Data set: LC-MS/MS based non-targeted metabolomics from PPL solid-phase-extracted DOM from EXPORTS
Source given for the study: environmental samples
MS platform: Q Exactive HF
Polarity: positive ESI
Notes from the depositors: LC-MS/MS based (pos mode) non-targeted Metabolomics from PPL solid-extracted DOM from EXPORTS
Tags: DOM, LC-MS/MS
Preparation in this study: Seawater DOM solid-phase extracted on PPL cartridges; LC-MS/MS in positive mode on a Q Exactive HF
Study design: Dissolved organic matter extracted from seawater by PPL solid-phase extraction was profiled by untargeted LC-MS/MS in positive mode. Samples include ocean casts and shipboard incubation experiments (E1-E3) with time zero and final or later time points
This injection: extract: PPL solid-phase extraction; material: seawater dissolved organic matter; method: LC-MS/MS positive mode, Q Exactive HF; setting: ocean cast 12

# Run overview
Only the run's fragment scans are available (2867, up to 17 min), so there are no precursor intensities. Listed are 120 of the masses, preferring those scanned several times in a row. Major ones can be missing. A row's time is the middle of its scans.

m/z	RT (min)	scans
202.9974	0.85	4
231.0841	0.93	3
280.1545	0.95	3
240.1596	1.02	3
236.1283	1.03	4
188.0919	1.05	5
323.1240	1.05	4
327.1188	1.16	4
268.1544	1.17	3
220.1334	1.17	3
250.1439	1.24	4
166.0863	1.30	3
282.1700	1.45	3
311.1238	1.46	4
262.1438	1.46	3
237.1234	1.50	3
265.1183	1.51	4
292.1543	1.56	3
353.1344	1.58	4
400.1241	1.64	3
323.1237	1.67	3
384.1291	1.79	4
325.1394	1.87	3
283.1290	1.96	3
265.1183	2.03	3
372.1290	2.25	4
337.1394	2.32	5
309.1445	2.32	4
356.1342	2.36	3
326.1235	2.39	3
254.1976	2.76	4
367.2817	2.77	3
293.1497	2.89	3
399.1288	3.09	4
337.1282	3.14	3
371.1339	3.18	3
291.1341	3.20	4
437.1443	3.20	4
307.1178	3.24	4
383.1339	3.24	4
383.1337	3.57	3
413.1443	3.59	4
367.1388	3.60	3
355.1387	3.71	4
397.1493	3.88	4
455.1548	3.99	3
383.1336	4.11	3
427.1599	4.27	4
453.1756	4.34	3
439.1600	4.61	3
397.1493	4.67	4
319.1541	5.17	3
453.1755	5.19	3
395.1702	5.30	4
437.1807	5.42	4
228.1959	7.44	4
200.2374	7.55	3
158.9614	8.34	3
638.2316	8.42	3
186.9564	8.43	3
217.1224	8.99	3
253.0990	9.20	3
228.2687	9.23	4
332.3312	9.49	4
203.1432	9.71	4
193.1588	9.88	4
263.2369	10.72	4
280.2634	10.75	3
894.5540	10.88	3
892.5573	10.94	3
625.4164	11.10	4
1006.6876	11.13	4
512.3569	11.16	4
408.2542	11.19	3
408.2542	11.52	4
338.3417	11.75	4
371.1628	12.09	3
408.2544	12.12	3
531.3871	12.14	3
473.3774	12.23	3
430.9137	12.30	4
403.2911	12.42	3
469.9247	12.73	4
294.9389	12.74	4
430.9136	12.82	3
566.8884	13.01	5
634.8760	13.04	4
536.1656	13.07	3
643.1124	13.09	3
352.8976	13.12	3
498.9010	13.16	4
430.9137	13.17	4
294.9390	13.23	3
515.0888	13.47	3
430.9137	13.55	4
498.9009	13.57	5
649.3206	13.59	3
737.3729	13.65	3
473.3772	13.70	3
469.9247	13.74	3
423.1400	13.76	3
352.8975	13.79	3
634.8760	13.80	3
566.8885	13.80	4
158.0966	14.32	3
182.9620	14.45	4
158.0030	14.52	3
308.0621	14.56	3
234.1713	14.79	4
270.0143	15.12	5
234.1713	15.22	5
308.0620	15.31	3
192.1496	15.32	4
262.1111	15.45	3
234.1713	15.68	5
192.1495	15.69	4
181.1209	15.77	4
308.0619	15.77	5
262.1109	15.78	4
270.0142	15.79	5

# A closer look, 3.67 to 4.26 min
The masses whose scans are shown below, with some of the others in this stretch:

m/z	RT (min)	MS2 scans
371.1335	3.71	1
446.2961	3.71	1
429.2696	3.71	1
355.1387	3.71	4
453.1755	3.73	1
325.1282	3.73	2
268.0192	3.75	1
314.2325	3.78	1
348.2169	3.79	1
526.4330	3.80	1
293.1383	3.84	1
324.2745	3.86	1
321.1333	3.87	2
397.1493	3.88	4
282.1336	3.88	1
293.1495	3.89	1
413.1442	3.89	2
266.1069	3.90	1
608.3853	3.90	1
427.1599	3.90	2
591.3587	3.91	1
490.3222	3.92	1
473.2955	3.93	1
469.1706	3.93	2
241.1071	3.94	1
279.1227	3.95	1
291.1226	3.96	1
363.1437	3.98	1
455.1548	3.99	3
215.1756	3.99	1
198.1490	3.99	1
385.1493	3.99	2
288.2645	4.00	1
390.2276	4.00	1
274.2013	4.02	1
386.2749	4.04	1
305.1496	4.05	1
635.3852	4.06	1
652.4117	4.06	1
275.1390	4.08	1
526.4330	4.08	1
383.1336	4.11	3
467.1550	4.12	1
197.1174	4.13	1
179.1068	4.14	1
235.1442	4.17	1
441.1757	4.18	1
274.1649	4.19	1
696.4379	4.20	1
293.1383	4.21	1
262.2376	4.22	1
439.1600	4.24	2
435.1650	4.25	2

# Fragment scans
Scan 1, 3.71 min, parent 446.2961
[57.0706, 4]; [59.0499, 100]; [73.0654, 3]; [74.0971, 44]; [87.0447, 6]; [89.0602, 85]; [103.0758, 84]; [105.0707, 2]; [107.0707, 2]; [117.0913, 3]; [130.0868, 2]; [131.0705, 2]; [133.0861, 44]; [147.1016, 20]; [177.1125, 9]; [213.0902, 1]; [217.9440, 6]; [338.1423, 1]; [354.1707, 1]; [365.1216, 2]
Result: Ion formula C19H44NO10+; adduct and structure open. Likely class: Organooxygen compounds.
Assigned peaks:
m/z 177.1125 C8H17O4+
m/z 147.1016 C7H15O3+
m/z 133.0861 C6H13O3+
m/z 103.0758 C5H11O2+
m/z 89.0602 C4H9O2+
m/z 87.0447 C4H7O2+
m/z 59.0499 C3H7O+

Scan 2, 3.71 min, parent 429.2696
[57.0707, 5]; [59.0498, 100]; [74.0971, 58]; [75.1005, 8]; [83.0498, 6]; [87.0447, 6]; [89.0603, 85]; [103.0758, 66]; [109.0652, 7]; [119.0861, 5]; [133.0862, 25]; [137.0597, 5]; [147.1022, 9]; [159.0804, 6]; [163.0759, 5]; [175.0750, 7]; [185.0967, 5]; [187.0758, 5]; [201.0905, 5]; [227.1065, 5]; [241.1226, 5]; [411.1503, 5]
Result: [M+H]+ of C19H40O10; best candidate, uncertain: nonaethylene glycol monomethyl ether, COCCOCCOCCOCCOCCOCCOCCOCCOCCO. Likely class: Organooxygen compounds.
Ranked candidates for C19H40O10 [M+H]+:
nonaethylene glycol monomethyl ether, COCCOCCOCCOCCOCCOCCOCCOCCOCCO: 0.66
other: 0.34
Assigned peaks:
m/z 227.1065 C15H15O2+
m/z 187.0758 C12H11O2+
m/z 185.0967 C13H13O+
m/z 175.0750 C11H11O2+
m/z 163.0759 C10H11O2+
m/z 159.0804 C11H11O+
m/z 147.1022 C7H15O3+
m/z 137.0597 C8H9O2+
m/z 133.0862 C6H13O3+
m/z 119.0861 C9H11+
m/z 109.0652 C7H9O+
m/z 103.0758 C5H11O2+
m/z 89.0603 C4H9O2+
m/z 87.0447 C4H7O2+
m/z 83.0498 C5H7O+
m/z 59.0498 C3H7O+
m/z 57.0707 C4H9+

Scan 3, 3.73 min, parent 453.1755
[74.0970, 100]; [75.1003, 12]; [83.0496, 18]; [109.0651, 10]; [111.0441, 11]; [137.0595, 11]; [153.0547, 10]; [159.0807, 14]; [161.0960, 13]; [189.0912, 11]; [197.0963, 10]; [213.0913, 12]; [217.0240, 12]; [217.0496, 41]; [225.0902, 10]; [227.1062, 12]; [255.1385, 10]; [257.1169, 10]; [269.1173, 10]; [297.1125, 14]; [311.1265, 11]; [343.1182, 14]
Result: Ion formula probably C22H29O10+.
Assigned peaks:
m/z 343.1182 C19H19O6+
m/z 269.1173 C17H17O3+
m/z 255.1385 C17H19O2+
m/z 217.0496 C12H9O4+
m/z 213.0913 C14H13O2+
m/z 197.0963 C14H13O+
m/z 189.0912 C12H13O2+
m/z 161.0960 C11H13O+
m/z 159.0807 C11H11O+
m/z 153.0547 C8H9O3+
m/z 137.0595 C8H9O2+
m/z 111.0441 C6H7O2+
m/z 109.0651 C7H9O+
m/z 83.0496 C5H7O+

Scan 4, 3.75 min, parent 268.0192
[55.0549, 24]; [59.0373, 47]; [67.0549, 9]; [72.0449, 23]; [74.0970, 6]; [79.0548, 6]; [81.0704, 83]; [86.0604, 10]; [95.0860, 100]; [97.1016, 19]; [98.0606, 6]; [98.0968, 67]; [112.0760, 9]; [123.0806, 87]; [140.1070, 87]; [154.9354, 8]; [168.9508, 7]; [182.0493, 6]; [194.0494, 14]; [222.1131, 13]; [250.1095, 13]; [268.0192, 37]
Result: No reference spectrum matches. Formula: undetermined. Fragments with one fitting formula: 67.0549 C5H7+.

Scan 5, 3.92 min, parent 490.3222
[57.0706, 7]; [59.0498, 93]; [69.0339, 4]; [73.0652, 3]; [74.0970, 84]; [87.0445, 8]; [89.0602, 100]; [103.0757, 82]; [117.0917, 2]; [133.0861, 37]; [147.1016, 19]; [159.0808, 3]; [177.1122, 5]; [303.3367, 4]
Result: Ion formula C21H48NO11+; adduct and structure open. Likely class: Organooxygen compounds.
Assigned peaks:
m/z 177.1122 C8H17O4+
m/z 147.1016 C7H15O3+
m/z 133.0861 C6H13O3+
m/z 103.0757 C5H11O2+
m/z 89.0602 C4H9O2+
m/z 87.0445 C4H7O2+
m/z 69.0339 C4H5O+
m/z 59.0498 C3H7O+
m/z 57.0706 C4H9+

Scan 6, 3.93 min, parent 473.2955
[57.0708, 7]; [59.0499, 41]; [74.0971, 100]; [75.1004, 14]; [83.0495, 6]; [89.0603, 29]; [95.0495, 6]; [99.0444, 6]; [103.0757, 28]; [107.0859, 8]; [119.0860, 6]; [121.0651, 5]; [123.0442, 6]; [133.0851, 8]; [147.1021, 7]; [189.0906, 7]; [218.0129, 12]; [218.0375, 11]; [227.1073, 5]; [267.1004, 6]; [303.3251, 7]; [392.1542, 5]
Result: Ion C21H45O11+, likely [M+H]+ of C21H44O11; structure open. Much of the strong signal is not assigned to this ion.

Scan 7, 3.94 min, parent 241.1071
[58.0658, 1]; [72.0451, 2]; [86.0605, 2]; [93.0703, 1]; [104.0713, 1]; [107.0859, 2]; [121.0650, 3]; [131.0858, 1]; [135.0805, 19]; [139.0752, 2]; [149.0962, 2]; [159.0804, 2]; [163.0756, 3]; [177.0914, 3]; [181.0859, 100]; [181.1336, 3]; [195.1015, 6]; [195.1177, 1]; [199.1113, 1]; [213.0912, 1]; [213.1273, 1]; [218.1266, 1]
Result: Ion C12H17O5+, likely [M+H]+ of C12H16O5; structure open.
Assigned peaks:
m/z 195.1015 C11H15O3+ (CH2O2 lost)
m/z 181.0859 C10H13O3+ (C2H4O2 lost)
m/z 135.0805 C9H11O+

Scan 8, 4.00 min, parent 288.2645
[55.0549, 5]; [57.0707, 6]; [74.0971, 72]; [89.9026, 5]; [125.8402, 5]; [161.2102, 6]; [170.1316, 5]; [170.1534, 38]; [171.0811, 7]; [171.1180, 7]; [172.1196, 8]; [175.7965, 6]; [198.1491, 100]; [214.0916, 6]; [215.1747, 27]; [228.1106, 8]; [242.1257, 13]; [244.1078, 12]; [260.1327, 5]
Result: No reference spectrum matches. Formula: undetermined. Fragments with one fitting formula: 74.0971 C4H12N+.

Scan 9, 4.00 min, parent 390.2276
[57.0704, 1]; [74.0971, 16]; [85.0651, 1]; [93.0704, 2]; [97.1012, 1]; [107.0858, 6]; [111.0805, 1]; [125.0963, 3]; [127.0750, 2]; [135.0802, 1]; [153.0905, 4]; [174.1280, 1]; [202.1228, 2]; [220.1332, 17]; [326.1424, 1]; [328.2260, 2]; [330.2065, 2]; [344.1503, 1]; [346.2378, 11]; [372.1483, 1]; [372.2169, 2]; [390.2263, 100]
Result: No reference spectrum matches. Formula: undetermined. Losses from the precursor: CO2 to 346.2378, C2H4O2 to 330.2065. Fragments with one fitting formula: 174.1280 C12H16N+, 125.0963 C8H13O+, 111.0805 C7H11O+, 107.0858 C8H11+, 97.1012 C7H13+, 93.0704 C7H9+, 85.0651 C5H9O+, 74.0971 C4H12N+, 57.0704 C4H9+.

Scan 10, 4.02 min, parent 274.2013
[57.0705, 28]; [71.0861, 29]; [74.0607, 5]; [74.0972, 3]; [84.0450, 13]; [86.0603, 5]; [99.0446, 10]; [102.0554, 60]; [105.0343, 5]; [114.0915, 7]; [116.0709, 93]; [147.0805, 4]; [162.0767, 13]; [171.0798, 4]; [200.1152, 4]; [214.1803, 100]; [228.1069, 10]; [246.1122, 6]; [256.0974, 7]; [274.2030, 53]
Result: Ion formula C14H28NO4+; adduct and structure open. Likely class: Carboxylic acids and derivatives.
Assigned peaks:
m/z 274.2030 C14H28NO4+ (precursor)
m/z 214.1803 C12H24NO2+ (C2H4O2 lost)
m/z 162.0767 C6H12NO4+
m/z 116.0709 C5H10NO2+
m/z 114.0915 C6H12NO+
m/z 105.0343 C7H5O+
m/z 102.0554 C4H8NO2+
m/z 99.0446 C5H7O2+
m/z 86.0603 C4H8NO+
m/z 84.0450 C4H6NO+
m/z 74.0607 C3H8NO+
m/z 71.0861 C5H11+
m/z 57.0705 C4H9+

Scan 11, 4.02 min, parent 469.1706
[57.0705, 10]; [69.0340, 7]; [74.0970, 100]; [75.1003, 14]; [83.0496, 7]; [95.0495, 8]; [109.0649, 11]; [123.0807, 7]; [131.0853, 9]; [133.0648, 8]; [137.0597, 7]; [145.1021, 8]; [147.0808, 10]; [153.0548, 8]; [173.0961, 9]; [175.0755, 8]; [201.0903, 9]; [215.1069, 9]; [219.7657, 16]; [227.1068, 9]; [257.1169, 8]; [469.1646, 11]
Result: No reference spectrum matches. Formula: undetermined. Fragments with one fitting formula: 173.0961 C12H13O+, 153.0548 C8H9O3+, 145.1021 C11H13+, 133.0648 C9H9O+, 123.0807 C8H11O+, 109.0649 C7H9O+, 95.0495 C6H7O+, 83.0496 C5H7O+, 74.0970 C4H12N+, 69.0340 C4H5O+, 57.0705 C4H9+.

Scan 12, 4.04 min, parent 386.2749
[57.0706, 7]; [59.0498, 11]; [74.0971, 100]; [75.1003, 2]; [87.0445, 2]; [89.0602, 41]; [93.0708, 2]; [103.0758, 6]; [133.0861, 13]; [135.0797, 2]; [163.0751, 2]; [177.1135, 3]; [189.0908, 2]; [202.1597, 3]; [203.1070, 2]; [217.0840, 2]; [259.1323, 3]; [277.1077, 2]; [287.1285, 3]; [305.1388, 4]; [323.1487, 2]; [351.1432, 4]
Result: Ion formula probably C17H40NO8+.
Assigned peaks:
m/z 133.0861 C6H13O3+
m/z 103.0758 C5H11O2+
m/z 89.0602 C4H9O2+
m/z 59.0498 C3H7O+
m/z 57.0706 C4H9+

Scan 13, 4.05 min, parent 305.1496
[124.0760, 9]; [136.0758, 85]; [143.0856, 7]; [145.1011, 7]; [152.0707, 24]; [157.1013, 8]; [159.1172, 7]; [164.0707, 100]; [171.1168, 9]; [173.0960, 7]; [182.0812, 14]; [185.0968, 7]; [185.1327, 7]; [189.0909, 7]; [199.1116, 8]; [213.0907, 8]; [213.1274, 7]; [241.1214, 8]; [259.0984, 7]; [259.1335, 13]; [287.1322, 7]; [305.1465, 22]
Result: Ion formula probably C16H21N2O4+. The call may need more than this one scan.
Assigned peaks:
m/z 213.1274 C15H17O+ (CH4N2O3 lost)
m/z 213.0907 C14H13O2+ (C2H8N2O2 lost)
m/z 199.1116 C14H15O+
m/z 189.0909 C12H13O2+
m/z 185.1327 C14H17+
m/z 185.0968 C13H13O+
m/z 182.0812 C9H12NO3+
m/z 173.0960 C12H13O+
m/z 171.1168 C13H15+
m/z 164.0707 C9H10NO2+
m/z 159.1172 C12H15+
m/z 157.1013 C12H13+
m/z 152.0707 C8H10NO2+
m/z 145.1011 C11H13+
m/z 143.0856 C11H11+
m/z 136.0758 C8H10NO+
m/z 124.0760 C7H10NO+

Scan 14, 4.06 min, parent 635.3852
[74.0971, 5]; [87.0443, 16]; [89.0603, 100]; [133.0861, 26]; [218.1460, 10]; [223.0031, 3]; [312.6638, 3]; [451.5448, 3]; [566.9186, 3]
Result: Likely HO-PEG14-OH, OCCOCCOCCOCCOCCOCCOCCOCCOCCOCCOCCOCCOCCOCCO (C28H58O15, [M+H]+). Likely class: Organooxygen compounds.
Ranked candidates for C28H58O15 [M+H]+:
HO-PEG14-OH, OCCOCCOCCOCCOCCOCCOCCOCCOCCOCCOCCOCCOCCOCCO: 0.81
other: 0.19
Assigned peaks:
m/z 133.0861 C6H13O3+ (piece *CCOCCOCCO)
m/z 89.0603 C4H9O2+ (piece *CCOCCO)
m/z 87.0443 C4H7O2+

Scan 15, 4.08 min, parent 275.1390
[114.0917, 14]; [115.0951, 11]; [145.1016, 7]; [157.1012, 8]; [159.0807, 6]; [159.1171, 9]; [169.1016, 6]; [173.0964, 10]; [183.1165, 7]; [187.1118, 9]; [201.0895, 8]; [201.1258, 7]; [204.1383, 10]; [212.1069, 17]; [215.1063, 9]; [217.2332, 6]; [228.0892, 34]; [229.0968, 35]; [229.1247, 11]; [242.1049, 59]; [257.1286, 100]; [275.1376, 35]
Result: Ion C15H19N2O3+, likely [M+H]+ of C15H18N2O3; structure open.
Assigned peaks:
m/z 275.1376 C15H19N2O3+ (precursor)
m/z 257.1286 C15H17N2O2+ (H2O lost)
m/z 242.1049 C14H14N2O2+•
m/z 228.0892 C13H12N2O2+•
m/z 212.1069 C14H14NO+ (CH5NO2 lost)
m/z 204.1383 C13H18NO+ (C2HNO2 lost)
m/z 187.1118 C13H15O+ (C2H4N2O2 lost)
m/z 183.1165 C14H15+ (CH4N2O3 lost)
m/z 173.0964 C12H13O+
m/z 169.1016 C13H13+
m/z 159.1171 C12H15+
m/z 159.0807 C11H11O+
m/z 157.1012 C12H13+
m/z 145.1016 C11H13+
m/z 114.0917 C6H12NO+

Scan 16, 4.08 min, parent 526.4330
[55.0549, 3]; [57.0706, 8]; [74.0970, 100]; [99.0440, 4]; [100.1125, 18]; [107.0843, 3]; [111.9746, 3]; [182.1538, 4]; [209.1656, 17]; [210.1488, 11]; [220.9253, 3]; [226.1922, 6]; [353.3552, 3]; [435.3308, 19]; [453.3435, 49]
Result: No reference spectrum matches. Formula: undetermined. Fragments with one fitting formula: 100.1125 C6H14N+, 74.0970 C4H12N+.

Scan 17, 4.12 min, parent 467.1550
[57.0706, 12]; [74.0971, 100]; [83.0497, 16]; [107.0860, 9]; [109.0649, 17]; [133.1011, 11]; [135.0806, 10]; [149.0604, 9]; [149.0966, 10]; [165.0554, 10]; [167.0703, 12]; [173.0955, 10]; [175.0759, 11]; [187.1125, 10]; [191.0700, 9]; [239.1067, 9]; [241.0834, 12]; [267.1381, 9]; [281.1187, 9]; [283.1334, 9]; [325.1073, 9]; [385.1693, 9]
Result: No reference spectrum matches. Formula: undetermined. Fragments with one fitting formula: 149.0966 C10H13O+, 135.0806 C9H11O+, 133.1011 C10H13+, 109.0649 C7H9O+, 107.0860 C8H11+, 83.0497 C5H7O+, 74.0971 C4H12N+.

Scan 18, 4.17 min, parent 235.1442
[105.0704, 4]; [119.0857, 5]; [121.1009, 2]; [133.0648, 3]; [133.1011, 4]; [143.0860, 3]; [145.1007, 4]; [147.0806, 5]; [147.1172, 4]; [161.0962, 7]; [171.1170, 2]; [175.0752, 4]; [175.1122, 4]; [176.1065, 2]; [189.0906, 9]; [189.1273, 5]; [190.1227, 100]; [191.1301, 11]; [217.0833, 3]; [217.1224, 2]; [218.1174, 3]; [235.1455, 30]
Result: Ion C13H19N2O2+, likely [M+H]+ of C13H18N2O2; structure open.
Assigned peaks:
m/z 235.1455 C13H19N2O2+ (precursor)
m/z 191.1301 C12H17NO+•
m/z 190.1227 C12H16NO+ (CH3NO lost)
m/z 189.0906 C12H13O2+ (CH6N2 lost)
m/z 175.1122 C12H15O+ (CH4N2O lost)
m/z 175.0752 C11H11O2+ (C2H8N2 lost)
m/z 161.0962 C11H13O+ (C2H6N2O lost)
m/z 147.0806 C10H11O+ (C3H8N2O lost)
m/z 145.1007 C11H13+ (C2H6N2O2 lost)
m/z 133.1011 C10H13+
m/z 119.0857 C9H11+

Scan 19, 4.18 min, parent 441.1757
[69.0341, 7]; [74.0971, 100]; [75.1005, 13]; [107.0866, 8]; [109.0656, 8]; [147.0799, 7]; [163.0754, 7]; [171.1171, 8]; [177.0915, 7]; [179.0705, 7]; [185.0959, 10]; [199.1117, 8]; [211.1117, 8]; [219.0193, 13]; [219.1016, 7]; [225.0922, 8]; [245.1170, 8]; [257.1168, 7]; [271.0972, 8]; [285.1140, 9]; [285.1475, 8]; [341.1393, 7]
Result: Ion formula probably C21H29O10+. Another ion of the same compound would help confirm this. Much of the strong signal is not assigned to this ion.

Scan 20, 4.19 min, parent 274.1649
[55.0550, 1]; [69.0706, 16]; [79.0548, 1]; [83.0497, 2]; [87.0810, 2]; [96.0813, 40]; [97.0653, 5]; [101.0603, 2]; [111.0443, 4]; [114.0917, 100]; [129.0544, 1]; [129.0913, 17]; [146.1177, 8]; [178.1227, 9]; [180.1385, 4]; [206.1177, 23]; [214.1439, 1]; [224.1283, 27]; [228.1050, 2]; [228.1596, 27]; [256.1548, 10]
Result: [M+H]+ of C13H23NO5; best candidate, uncertain: 6-[(6-methoxy-6-oxohexyl)amino]-6-oxohexanoic acid, COC(=O)CCCCCNC(=O)CCCCC(=O)O. Likely class: Fatty Acyls.
Ranked candidates for C13H23NO5 [M+H]+:
6-[(6-methoxy-6-oxohexyl)amino]-6-oxohexanoic acid, COC(=O)CCCCCNC(=O)CCCCC(=O)O: 0.67
other: 0.33
Assigned peaks:
m/z 256.1548 C13H22NO4+ (H2O lost)
m/z 228.1596 C12H22NO3+ (CH2O2 lost)
m/z 224.1283 C12H18NO3+
m/z 206.1177 C12H16NO2+
m/z 178.1227 C11H16NO+
m/z 146.1177 C7H16NO2+
m/z 129.0913 C7H13O2+
m/z 114.0917 C6H12NO+
m/z 97.0653 C6H9O+
m/z 96.0813 C6H10N+
m/z 69.0706 C5H9+

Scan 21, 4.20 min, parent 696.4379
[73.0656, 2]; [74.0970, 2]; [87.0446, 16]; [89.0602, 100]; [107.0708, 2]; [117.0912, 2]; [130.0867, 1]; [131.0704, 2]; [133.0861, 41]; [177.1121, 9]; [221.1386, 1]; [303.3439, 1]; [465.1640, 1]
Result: Likely HO-PEG15-OH, OCCOCCOCCOCCOCCOCCOCCOCCOCCOCCOCCOCCOCCOCCOCCO (C30H62O16, [M+NH4]+). Likely class: Organooxygen compounds.
Ranked candidates for C30H62O16 [M+NH4]+:
HO-PEG15-OH, OCCOCCOCCOCCOCCOCCOCCOCCOCCOCCOCCOCCOCCOCCOCCO: 0.89
other: 0.11
Assigned peaks:
m/z 177.1121 C8H17O4+ (piece *CCOCCOCCOCCO)
m/z 133.0861 C6H13O3+ (piece *CCOCCOCCO)
m/z 89.0602 C4H9O2+ (piece *CCOCCO)
m/z 87.0446 C4H7O2+

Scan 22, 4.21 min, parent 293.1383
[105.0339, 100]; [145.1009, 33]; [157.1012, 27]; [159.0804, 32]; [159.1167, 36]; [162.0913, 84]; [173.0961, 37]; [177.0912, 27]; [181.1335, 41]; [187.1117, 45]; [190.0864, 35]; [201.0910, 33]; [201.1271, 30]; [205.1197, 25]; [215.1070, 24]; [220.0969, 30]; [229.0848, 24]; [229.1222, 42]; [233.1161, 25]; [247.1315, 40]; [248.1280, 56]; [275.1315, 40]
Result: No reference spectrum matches. Formula: undetermined. Losses from the precursor: CH2O2 + H2O to 229.1222. Fragments with one fitting formula: 173.0961 C12H13O+, 157.1012 C12H13+.

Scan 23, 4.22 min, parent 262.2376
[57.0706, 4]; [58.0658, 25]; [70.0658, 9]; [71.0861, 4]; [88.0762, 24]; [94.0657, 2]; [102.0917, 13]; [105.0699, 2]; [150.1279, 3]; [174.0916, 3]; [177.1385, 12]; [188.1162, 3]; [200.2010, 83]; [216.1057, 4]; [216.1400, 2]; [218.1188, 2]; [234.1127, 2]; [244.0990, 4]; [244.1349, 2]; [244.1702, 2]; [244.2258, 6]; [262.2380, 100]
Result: [M+H]+ of C14H31NO3; best candidate, uncertain: 2-[2-(2-hydroxyethoxy)ethyl-octylamino]ethanol, CCCCCCCCN(CCO)CCOCCO. Likely class: Organonitrogen compounds.
Ranked candidates for C14H31NO3 [M+H]+:
2-[2-(2-hydroxyethoxy)ethyl-octylamino]ethanol, CCCCCCCCN(CCO)CCOCCO: 0.66
other: 0.34
Assigned peaks:
m/z 262.2380 C14H32NO3+ (precursor)
m/z 200.2010 C12H26NO+ (C2H6O2 lost)
m/z 102.0917 C5H12NO+
m/z 88.0762 C4H10NO+
m/z 71.0861 C5H11+
m/z 70.0658 C4H8N+
m/z 58.0658 C3H8N+
m/z 57.0706 C4H9+

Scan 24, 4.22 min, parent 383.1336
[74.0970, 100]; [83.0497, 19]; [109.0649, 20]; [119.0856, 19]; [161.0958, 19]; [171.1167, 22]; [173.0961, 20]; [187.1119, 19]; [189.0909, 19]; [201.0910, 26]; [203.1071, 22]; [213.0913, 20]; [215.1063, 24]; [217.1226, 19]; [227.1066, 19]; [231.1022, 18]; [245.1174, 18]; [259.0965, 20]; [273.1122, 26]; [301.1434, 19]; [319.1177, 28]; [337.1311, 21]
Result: Ion C18H23O9+, likely [M+H]+ of C18H22O9; structure open.
Assigned peaks:
m/z 319.1177 C17H19O6+ (CH2O2 + H2O lost)
m/z 273.1122 C16H17O4+
m/z 259.0965 C15H15O4+
m/z 245.1174 C15H17O3+
m/z 231.1022 C14H15O3+
m/z 227.1066 C15H15O2+
m/z 217.1226 C14H17O2+
m/z 213.0913 C14H13O2+
m/z 203.1071 C13H15O2+
m/z 201.0910 C13H13O2+
m/z 189.0909 C12H13O2+
m/z 187.1119 C13H15O+
m/z 173.0961 C12H13O+
m/z 171.1167 C13H15+
m/z 161.0958 C11H13O+
m/z 119.0856 C9H11+
m/z 109.0649 C7H9O+
m/z 83.0497 C5H7O+

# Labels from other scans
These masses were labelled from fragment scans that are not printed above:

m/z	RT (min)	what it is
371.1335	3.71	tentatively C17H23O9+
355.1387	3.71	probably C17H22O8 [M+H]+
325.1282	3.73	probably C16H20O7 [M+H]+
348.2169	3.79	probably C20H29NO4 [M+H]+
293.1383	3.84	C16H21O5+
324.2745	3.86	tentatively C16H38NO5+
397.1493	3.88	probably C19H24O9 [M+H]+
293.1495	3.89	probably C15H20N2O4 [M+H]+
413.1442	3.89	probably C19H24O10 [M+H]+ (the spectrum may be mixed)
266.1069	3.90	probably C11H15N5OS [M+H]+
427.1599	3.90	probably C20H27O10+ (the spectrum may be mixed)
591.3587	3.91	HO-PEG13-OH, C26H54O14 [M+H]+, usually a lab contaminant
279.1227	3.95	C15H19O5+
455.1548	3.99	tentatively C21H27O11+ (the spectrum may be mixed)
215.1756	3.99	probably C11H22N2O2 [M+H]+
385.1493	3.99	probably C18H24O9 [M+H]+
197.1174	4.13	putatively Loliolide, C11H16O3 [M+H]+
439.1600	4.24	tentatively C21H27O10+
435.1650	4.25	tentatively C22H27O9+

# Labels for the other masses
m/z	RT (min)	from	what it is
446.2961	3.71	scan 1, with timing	probably [M+NH4]+ of the molecule that gives 429.2696 (tentatively nonaethylene glycol monomethyl ether), usually a lab contaminant
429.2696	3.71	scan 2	tentatively nonaethylene glycol monomethyl ether, C19H40O10 [M+H]+, usually a lab contaminant
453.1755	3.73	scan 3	tentatively C22H29O10+
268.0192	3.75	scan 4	not assigned
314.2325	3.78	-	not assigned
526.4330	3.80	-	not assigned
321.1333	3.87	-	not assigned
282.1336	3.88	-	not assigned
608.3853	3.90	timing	probably [M+NH4]+ of the molecule that gives 591.3587 (HO-PEG13-OH), usually a lab contaminant
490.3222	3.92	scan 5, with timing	probably [M+NH4]+ of the molecule that gives 473.2955 (C21H44O11), in a PEG-type series, so probably a contaminant
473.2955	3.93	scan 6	probably C21H44O11 [M+H]+ (the spectrum may be mixed), in a PEG-type series, so probably a contaminant
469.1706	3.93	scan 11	not assigned
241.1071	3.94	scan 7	probably C12H16O5 [M+H]+
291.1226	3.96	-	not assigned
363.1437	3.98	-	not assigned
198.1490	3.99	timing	probably [M+H-NH3]+ of the molecule that gives 215.1756 (C11H22N2O2)
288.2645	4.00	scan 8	not assigned
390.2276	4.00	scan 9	not assigned
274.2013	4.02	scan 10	C14H28NO4+
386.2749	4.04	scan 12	tentatively C17H40NO8+
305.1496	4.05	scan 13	tentatively C16H21N2O4+
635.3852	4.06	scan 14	likely HO-PEG14-OH, C28H58O15 [M+H]+, usually a lab contaminant
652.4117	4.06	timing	probably [M+NH4]+ of the molecule that gives 635.3852 (likely HO-PEG14-OH), usually a lab contaminant
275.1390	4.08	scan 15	probably C15H18N2O3 [M+H]+
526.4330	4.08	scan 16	not assigned
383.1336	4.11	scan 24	probably C18H22O9 [M+H]+
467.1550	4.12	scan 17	not assigned
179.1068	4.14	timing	probably [M+H-H2O]+ of the molecule that gives 197.1174 (putatively Loliolide)
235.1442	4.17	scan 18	probably C13H18N2O2 [M+H]+
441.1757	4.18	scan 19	tentatively C21H29O10+ (the spectrum may be mixed)
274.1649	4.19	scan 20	tentatively 6-[(6-methoxy-6-oxohexyl)amino]-6-oxohexanoic acid, C13H23NO5 [M+H]+, usually a lab contaminant
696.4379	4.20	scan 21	likely HO-PEG15-OH, C30H62O16 [M+NH4]+, usually a lab contaminant
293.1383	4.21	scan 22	not assigned
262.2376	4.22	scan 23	tentatively 2-[2-(2-hydroxyethoxy)ethyl-octylamino]ethanol, C14H31NO3 [M+H]+, usually a lab contaminant

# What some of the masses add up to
- At 3.71 min, 2 masses probably come from one molecule, tentatively nonaethylene glycol monomethyl ether (C19H40O10), usually a lab contaminant: 429.2696 [M+H]+ and 446.2961 [M+NH4]+.
- At 3.91 min, 2 masses probably come from one molecule, HO-PEG13-OH (C26H54O14), usually a lab contaminant: 591.3587 [M+H]+ and 608.3853 [M+NH4]+.
- At 3.93 min, 2 masses probably come from one molecule, C21H44O11, in a PEG-type series, so probably a contaminant: 473.2955 [M+H]+ and 490.3222 [M+NH4]+.
- At 3.99 min, 2 masses probably come from one molecule, C11H22N2O2: 215.1756 [M+H]+ and 198.1490 [M+H-NH3]+.
- At 4.06 min, 2 masses probably come from one molecule, likely HO-PEG14-OH (C28H58O15), usually a lab contaminant: 635.3852 [M+H]+ and 652.4117 [M+NH4]+.
- At 4.13 min, 2 masses probably come from one molecule, putatively Loliolide (C11H16O3): 197.1174 [M+H]+ and 179.1068 [M+H-H2O]+.